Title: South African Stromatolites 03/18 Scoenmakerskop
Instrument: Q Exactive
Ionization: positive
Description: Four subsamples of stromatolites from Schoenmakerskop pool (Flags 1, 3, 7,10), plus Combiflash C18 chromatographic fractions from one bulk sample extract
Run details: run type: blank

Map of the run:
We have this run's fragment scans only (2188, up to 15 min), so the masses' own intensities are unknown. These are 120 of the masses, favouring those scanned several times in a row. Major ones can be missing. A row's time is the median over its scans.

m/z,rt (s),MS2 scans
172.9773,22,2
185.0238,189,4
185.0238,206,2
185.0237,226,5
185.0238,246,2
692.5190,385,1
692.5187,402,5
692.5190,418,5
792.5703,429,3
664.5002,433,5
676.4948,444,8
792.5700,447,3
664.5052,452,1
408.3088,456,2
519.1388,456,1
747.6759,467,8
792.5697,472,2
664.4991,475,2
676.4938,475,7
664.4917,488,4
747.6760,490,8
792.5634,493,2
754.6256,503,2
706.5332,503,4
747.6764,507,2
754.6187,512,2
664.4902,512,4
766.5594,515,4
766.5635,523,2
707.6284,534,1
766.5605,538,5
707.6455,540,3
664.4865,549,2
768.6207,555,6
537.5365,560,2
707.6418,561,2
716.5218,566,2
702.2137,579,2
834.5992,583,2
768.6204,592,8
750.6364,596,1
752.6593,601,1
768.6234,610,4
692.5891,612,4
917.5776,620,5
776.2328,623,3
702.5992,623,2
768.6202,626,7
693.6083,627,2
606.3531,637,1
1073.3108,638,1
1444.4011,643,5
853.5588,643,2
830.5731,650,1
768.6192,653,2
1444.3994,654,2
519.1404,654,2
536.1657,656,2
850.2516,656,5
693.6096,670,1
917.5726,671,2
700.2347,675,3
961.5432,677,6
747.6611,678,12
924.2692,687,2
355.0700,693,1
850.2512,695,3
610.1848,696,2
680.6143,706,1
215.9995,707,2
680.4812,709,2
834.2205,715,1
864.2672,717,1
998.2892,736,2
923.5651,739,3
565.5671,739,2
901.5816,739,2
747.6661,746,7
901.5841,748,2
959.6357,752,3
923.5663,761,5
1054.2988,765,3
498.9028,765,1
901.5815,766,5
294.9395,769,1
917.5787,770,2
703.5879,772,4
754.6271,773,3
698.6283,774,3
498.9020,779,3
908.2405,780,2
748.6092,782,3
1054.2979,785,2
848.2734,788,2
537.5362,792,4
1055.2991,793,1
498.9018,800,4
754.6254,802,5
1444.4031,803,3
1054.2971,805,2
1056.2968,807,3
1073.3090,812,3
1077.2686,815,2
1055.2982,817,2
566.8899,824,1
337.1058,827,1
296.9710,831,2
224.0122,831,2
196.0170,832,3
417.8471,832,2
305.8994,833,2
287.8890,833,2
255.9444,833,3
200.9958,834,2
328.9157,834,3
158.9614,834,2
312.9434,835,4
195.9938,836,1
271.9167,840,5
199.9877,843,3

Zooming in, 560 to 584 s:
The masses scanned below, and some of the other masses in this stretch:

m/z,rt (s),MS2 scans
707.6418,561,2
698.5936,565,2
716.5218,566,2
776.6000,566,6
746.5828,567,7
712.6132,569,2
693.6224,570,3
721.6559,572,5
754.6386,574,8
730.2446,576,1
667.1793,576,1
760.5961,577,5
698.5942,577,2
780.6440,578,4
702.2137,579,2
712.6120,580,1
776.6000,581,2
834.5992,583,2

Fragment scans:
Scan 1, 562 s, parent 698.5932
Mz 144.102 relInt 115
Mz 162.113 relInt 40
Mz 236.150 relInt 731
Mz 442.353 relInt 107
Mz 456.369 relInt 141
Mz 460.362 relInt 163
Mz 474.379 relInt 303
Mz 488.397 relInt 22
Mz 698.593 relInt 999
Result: Fragments are those of a DGTS or DGTA betaine lipid. Mass fits DGTS 31:0, C41H79NO7, as [M+H]+.
Peak formulas, by exact mass:
- 144.102: C7H14NO2+
- 162.113: C7H16NO3+
- 236.150: C10H22NO5+
- 442.353: C25H48NO5+
- 456.369: C26H50NO5+
- 460.362: C25H50NO6+
- 474.379: C26H52NO6+
- 698.593: C41H80NO7+ (precursor)

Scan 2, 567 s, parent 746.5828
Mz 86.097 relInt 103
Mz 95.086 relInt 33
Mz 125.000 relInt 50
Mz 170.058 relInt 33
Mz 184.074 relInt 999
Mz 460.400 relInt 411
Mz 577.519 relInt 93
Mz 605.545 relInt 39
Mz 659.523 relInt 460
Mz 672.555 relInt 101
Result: Formula candidates: C45H81NO5P+ 0.11. Low-mass fragments fit 86.097 C5H12N+.

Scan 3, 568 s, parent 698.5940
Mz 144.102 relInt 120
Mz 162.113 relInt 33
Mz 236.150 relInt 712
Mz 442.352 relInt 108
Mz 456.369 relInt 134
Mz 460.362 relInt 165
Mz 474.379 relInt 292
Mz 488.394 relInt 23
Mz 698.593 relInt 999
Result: Fragments are those of a DGTS or DGTA betaine lipid. Mass fits DGTS 31:0, C41H79NO7, as [M+H]+. Sum composition; the individual chains are not resolved.
Peak formulas, by exact mass:
- 144.102: C7H14NO2+
- 162.113: C7H16NO3+
- 236.150: C10H22NO5+
- 442.352: C25H48NO5+
- 456.369: C26H50NO5+
- 460.362: C25H50NO6+
- 474.379: C26H52NO6+
- 698.593: C41H80NO7+ (precursor)

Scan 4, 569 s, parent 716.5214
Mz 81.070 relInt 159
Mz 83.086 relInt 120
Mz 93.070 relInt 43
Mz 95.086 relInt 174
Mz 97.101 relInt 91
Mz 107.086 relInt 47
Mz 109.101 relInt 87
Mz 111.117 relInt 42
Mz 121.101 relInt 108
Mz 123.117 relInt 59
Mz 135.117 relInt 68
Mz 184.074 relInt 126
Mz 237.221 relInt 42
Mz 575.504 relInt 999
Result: The ion is C39H75NO8P+. Class: Glycerophospholipids.
Peak formulas, by exact mass:
- 81.070: C6H9+
- 83.086: C6H11+
- 93.070: C7H9+
- 95.086: C7H11+
- 97.101: C7H13+
- 107.086: C8H11+
- 109.101: C8H13+
- 111.117: C8H15+
- 121.101: C9H13+
- 123.117: C9H15+
- 135.117: C10H15+
- 184.074: C5H15NO4P+
- 237.221: C16H29O+
- 575.504: C37H67O4+

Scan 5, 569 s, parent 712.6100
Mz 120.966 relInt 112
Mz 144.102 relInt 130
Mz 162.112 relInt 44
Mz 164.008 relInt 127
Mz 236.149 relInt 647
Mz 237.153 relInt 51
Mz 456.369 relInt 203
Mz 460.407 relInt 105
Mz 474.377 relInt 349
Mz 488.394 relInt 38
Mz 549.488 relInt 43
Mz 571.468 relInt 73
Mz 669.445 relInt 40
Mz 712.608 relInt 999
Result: Lipid: DGTS 32:0 (C42H81NO7, [M+H]+).
Peak formulas, by exact mass:
- 144.102: C7H14NO2+
- 162.112: C7H16NO3+
- 236.149: C10H22NO5+
- 456.369: C26H50NO5+
- 474.377: C26H52NO6+
- 488.394: C27H54NO6+
- 549.488: C35H65O4+
- 712.608: C42H82NO7+ (precursor)

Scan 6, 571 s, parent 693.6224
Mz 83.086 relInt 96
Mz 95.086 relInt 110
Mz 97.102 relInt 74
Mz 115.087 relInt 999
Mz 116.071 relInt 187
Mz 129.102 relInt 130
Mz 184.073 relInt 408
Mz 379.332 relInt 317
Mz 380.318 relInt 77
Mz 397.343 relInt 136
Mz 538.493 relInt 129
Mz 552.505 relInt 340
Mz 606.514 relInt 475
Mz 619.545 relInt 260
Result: Low-mass fragments fit 116.071 C5H10NO2+, 115.087 C5H11N2O+, 97.102 C7H13+, 95.086 C7H11+, 83.086 C6H11+.

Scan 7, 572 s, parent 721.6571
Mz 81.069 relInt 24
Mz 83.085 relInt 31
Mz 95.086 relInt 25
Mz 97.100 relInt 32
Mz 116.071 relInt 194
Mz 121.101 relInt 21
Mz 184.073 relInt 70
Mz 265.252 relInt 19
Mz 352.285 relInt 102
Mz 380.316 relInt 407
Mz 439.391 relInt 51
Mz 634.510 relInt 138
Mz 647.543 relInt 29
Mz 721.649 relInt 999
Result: Low-mass fragments fit 121.101 C9H13+, 116.071 C5H10NO2+, 97.100 C7H13+, 95.086 C7H11+, 83.085 C6H11+.

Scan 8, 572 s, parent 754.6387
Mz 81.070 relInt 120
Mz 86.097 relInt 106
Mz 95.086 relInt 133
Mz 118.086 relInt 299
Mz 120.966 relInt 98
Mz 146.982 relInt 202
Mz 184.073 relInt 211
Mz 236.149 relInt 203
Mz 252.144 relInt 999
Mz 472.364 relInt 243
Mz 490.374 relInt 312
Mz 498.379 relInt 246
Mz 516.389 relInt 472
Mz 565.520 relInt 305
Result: Low-mass fragments fit 118.086 C5H12NO2+, 95.086 C7H11+, 86.097 C5H12N+, 81.070 C6H9+.

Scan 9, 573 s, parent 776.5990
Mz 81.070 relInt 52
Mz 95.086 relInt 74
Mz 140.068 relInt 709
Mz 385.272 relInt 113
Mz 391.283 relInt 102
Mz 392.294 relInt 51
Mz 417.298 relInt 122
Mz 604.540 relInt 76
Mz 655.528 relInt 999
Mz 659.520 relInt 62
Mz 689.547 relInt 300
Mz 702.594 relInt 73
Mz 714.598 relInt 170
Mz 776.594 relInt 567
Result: Low-mass fragments fit 95.086 C7H11+, 81.070 C6H9+.

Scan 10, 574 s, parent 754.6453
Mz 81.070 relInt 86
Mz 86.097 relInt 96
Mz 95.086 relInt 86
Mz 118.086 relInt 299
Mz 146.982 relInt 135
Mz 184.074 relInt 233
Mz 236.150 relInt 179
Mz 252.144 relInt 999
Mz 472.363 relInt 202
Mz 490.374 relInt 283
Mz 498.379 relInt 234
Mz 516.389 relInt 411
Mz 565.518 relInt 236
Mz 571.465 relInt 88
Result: Low-mass fragments fit 118.086 C5H12NO2+, 95.086 C7H11+, 86.097 C5H12N+, 81.070 C6H9+.

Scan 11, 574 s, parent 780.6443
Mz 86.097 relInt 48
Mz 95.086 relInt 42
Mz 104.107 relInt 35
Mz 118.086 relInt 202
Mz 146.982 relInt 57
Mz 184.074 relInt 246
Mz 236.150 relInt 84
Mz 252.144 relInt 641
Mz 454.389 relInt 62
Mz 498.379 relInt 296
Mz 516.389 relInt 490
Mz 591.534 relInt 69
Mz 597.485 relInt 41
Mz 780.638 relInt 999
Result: Low-mass fragments fit 118.086 C5H12NO2+, 104.107 C5H14NO+, 95.086 C7H11+, 86.097 C5H12N+.

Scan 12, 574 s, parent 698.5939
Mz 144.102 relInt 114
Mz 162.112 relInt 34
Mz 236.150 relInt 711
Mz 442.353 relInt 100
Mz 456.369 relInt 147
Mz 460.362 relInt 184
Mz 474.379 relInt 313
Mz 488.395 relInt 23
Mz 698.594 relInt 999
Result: [M+H]+ of DGTS 31:0, C41H79NO7 (rule-based lipid annotation). Sum composition; the individual chains are not resolved.
Peak formulas, by exact mass:
- 144.102: C7H14NO2+
- 162.112: C7H16NO3+
- 236.150: C10H22NO5+
- 442.353: C25H48NO5+
- 456.369: C26H50NO5+
- 460.362: C25H50NO6+
- 474.379: C26H52NO6+
- 698.594: C41H80NO7+ (precursor)

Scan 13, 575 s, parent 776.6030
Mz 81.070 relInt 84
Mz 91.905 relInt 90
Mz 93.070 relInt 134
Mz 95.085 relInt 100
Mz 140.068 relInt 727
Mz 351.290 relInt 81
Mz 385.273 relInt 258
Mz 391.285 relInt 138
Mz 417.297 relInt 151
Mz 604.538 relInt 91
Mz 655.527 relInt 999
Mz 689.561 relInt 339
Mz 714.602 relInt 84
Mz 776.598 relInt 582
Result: Low-mass fragments fit 95.085 C7H11+, 93.070 C7H9+, 81.070 C6H9+.

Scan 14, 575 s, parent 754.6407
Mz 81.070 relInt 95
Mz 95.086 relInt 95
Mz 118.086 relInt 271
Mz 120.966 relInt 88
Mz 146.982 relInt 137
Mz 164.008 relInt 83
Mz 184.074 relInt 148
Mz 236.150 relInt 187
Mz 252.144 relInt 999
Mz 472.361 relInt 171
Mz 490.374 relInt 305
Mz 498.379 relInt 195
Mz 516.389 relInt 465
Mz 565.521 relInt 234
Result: Low-mass fragments fit 118.086 C5H12NO2+, 95.086 C7H11+, 81.070 C6H9+.

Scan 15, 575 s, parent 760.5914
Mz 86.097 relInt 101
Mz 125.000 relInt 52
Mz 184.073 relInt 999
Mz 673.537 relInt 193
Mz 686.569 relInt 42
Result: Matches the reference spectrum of PC 34:1: C42H82NO8P, ion [M+H]+. Only the total of carbons and double bonds is known. (phosphatidylcholine).
Peak formulas, by exact mass:
- 86.097: C5H12N+
- 125.000: C2H6O4P+
- 184.073: C5H15NO4P+

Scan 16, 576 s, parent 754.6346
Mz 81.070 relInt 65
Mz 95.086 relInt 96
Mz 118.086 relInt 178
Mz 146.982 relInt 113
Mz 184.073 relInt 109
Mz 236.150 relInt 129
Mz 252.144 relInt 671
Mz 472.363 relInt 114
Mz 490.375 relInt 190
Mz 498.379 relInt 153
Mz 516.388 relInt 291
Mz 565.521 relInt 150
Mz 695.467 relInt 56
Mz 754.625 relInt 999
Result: Low-mass fragments fit 118.086 C5H12NO2+, 95.086 C7H11+, 81.070 C6H9+.

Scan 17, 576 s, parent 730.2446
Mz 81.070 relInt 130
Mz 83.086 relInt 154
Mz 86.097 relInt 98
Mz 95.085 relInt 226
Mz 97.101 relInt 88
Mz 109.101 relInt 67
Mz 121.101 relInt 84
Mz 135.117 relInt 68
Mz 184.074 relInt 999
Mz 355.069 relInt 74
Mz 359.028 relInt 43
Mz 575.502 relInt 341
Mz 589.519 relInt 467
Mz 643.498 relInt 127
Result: Low-mass fragments fit 135.117 C10H15+, 121.101 C9H13+, 109.101 C8H13+, 97.101 C7H13+, 95.085 C7H11+, 86.097 C5H12N+, 83.086 C6H11+, 81.070 C6H9+.

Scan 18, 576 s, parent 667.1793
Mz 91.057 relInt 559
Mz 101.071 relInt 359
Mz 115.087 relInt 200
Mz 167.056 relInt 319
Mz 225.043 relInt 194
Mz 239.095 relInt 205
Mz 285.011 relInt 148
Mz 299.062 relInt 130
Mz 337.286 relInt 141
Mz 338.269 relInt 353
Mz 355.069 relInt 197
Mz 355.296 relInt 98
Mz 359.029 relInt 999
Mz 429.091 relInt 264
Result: Reads as siloxane background ion.

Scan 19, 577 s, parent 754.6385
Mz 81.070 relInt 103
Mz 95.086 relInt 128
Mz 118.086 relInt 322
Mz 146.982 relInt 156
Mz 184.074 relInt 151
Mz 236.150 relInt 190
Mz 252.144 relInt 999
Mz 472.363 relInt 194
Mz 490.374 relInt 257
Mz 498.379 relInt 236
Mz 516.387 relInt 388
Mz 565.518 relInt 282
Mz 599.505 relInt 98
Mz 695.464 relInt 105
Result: Low-mass fragments fit 118.086 C5H12NO2+, 95.086 C7H11+, 81.070 C6H9+.

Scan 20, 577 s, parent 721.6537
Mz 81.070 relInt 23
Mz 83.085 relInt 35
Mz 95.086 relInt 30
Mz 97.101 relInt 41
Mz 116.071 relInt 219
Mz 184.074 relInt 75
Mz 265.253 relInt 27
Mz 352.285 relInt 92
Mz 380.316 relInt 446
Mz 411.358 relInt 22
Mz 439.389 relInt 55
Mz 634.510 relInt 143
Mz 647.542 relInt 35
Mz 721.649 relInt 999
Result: Low-mass fragments fit 116.071 C5H10NO2+, 97.101 C7H13+, 95.086 C7H11+, 83.085 C6H11+, 81.070 C6H9+.

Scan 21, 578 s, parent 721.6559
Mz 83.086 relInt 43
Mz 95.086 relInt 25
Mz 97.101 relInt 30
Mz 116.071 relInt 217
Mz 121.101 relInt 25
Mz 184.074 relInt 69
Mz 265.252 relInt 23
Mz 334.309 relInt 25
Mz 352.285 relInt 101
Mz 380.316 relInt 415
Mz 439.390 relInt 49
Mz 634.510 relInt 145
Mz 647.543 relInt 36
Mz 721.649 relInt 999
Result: Low-mass fragments fit 121.101 C9H13+, 116.071 C5H10NO2+, 97.101 C7H13+, 95.086 C7H11+, 83.086 C6H11+.

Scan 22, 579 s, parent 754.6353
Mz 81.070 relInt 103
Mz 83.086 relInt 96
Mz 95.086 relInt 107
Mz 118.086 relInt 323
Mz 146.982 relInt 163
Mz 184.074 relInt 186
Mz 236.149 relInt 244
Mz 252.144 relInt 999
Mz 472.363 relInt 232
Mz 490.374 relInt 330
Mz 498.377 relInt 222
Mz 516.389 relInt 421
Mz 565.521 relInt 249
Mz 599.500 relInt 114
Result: Low-mass fragments fit 118.086 C5H12NO2+, 95.086 C7H11+, 83.086 C6H11+, 81.070 C6H9+.

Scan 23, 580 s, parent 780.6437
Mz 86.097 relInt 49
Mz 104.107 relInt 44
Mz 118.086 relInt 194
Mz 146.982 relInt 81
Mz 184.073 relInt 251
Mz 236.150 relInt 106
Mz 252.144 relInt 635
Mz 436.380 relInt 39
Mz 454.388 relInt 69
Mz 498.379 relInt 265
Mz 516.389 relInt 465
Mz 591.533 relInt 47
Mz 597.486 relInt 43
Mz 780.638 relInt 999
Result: Low-mass fragments fit 118.086 C5H12NO2+, 104.107 C5H14NO+, 86.097 C5H12N+.

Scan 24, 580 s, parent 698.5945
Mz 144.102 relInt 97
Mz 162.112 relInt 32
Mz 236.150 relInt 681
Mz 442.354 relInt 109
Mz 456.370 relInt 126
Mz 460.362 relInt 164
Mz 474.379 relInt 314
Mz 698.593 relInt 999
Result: Lipid: DGTS 31:0 (C41H79NO7, [M+H]+).
Peak formulas, by exact mass:
- 144.102: C7H14NO2+
- 162.112: C7H16NO3+
- 236.150: C10H22NO5+
- 442.354: C25H48NO5+
- 456.370: C26H50NO5+
- 460.362: C25H50NO6+
- 474.379: C26H52NO6+
- 698.593: C41H80NO7+ (precursor)

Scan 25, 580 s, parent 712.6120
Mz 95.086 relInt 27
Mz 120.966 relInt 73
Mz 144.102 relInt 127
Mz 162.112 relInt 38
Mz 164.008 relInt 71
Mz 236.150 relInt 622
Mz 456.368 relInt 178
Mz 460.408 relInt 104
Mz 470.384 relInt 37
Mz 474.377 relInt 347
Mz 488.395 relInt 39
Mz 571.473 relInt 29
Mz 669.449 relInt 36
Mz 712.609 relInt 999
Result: Lipid: DGTS 32:0 (C42H81NO7, [M+H]+).
Peak formulas, by exact mass:
- 95.086: C7H11+
- 144.102: C7H14NO2+
- 162.112: C7H16NO3+
- 236.150: C10H22NO5+
- 456.368: C26H50NO5+
- 470.384: C27H52NO5+
- 474.377: C26H52NO6+
- 488.395: C27H54NO6+
- 712.609: C42H82NO7+ (precursor)

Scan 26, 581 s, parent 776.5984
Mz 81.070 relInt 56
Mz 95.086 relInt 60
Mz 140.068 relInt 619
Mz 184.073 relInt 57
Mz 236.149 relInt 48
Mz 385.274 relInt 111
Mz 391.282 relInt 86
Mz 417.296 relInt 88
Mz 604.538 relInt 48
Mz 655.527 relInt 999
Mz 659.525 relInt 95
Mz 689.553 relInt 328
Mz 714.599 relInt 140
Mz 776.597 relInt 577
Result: Low-mass fragments fit 95.086 C7H11+, 81.070 C6H9+.

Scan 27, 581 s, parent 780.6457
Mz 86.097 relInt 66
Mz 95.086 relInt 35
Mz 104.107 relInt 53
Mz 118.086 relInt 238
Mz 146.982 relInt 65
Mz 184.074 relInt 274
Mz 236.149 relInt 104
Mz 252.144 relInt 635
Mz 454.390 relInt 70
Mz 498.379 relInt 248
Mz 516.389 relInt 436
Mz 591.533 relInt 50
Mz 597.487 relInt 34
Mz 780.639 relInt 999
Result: Low-mass fragments fit 118.086 C5H12NO2+, 104.107 C5H14NO+, 95.086 C7H11+, 86.097 C5H12N+.

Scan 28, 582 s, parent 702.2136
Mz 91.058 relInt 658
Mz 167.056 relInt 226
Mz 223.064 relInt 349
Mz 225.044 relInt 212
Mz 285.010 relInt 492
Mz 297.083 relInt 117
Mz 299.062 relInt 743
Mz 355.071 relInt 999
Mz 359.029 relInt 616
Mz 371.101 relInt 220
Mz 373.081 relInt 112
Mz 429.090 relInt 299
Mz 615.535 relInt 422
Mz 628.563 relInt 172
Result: Reads as siloxane background ion.

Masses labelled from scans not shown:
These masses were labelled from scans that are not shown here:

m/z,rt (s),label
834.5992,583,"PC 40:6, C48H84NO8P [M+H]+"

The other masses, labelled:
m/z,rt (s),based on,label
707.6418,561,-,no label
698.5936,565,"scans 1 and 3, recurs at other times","DGTS 31:0, C41H79NO7 [M+H]+ (perhaps background, or a peak's tail)"
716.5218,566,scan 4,C39H75NO8P+
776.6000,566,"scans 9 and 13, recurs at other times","no label (perhaps background, or a peak's tail)"
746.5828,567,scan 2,no label
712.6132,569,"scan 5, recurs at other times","DGTS 32:0, C42H81NO7 [M+H]+ (perhaps background, or a peak's tail)"
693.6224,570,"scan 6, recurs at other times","no label (perhaps background, or a peak's tail)"
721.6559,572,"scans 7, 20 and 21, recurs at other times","no label (perhaps background, or a peak's tail)"
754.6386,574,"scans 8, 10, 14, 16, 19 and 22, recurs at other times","no label (perhaps background, or a peak's tail)"
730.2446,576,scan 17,no label
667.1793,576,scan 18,probably a siloxane background ion
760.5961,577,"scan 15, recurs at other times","putatively PC 34:1, C42H82NO8P [M+H]+ (perhaps background, or a peak's tail)"
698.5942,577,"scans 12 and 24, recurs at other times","DGTS 31:0, C41H79NO7 [M+H]+ (perhaps background, or a peak's tail)"
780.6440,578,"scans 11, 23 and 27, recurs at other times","no label (perhaps background, or a peak's tail)"
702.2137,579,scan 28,probably a siloxane background ion
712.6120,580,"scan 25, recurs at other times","DGTS 32:0, C42H81NO7 [M+H]+ (perhaps background, or a peak's tail)"
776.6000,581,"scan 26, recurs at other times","no label (perhaps background, or a peak's tail)"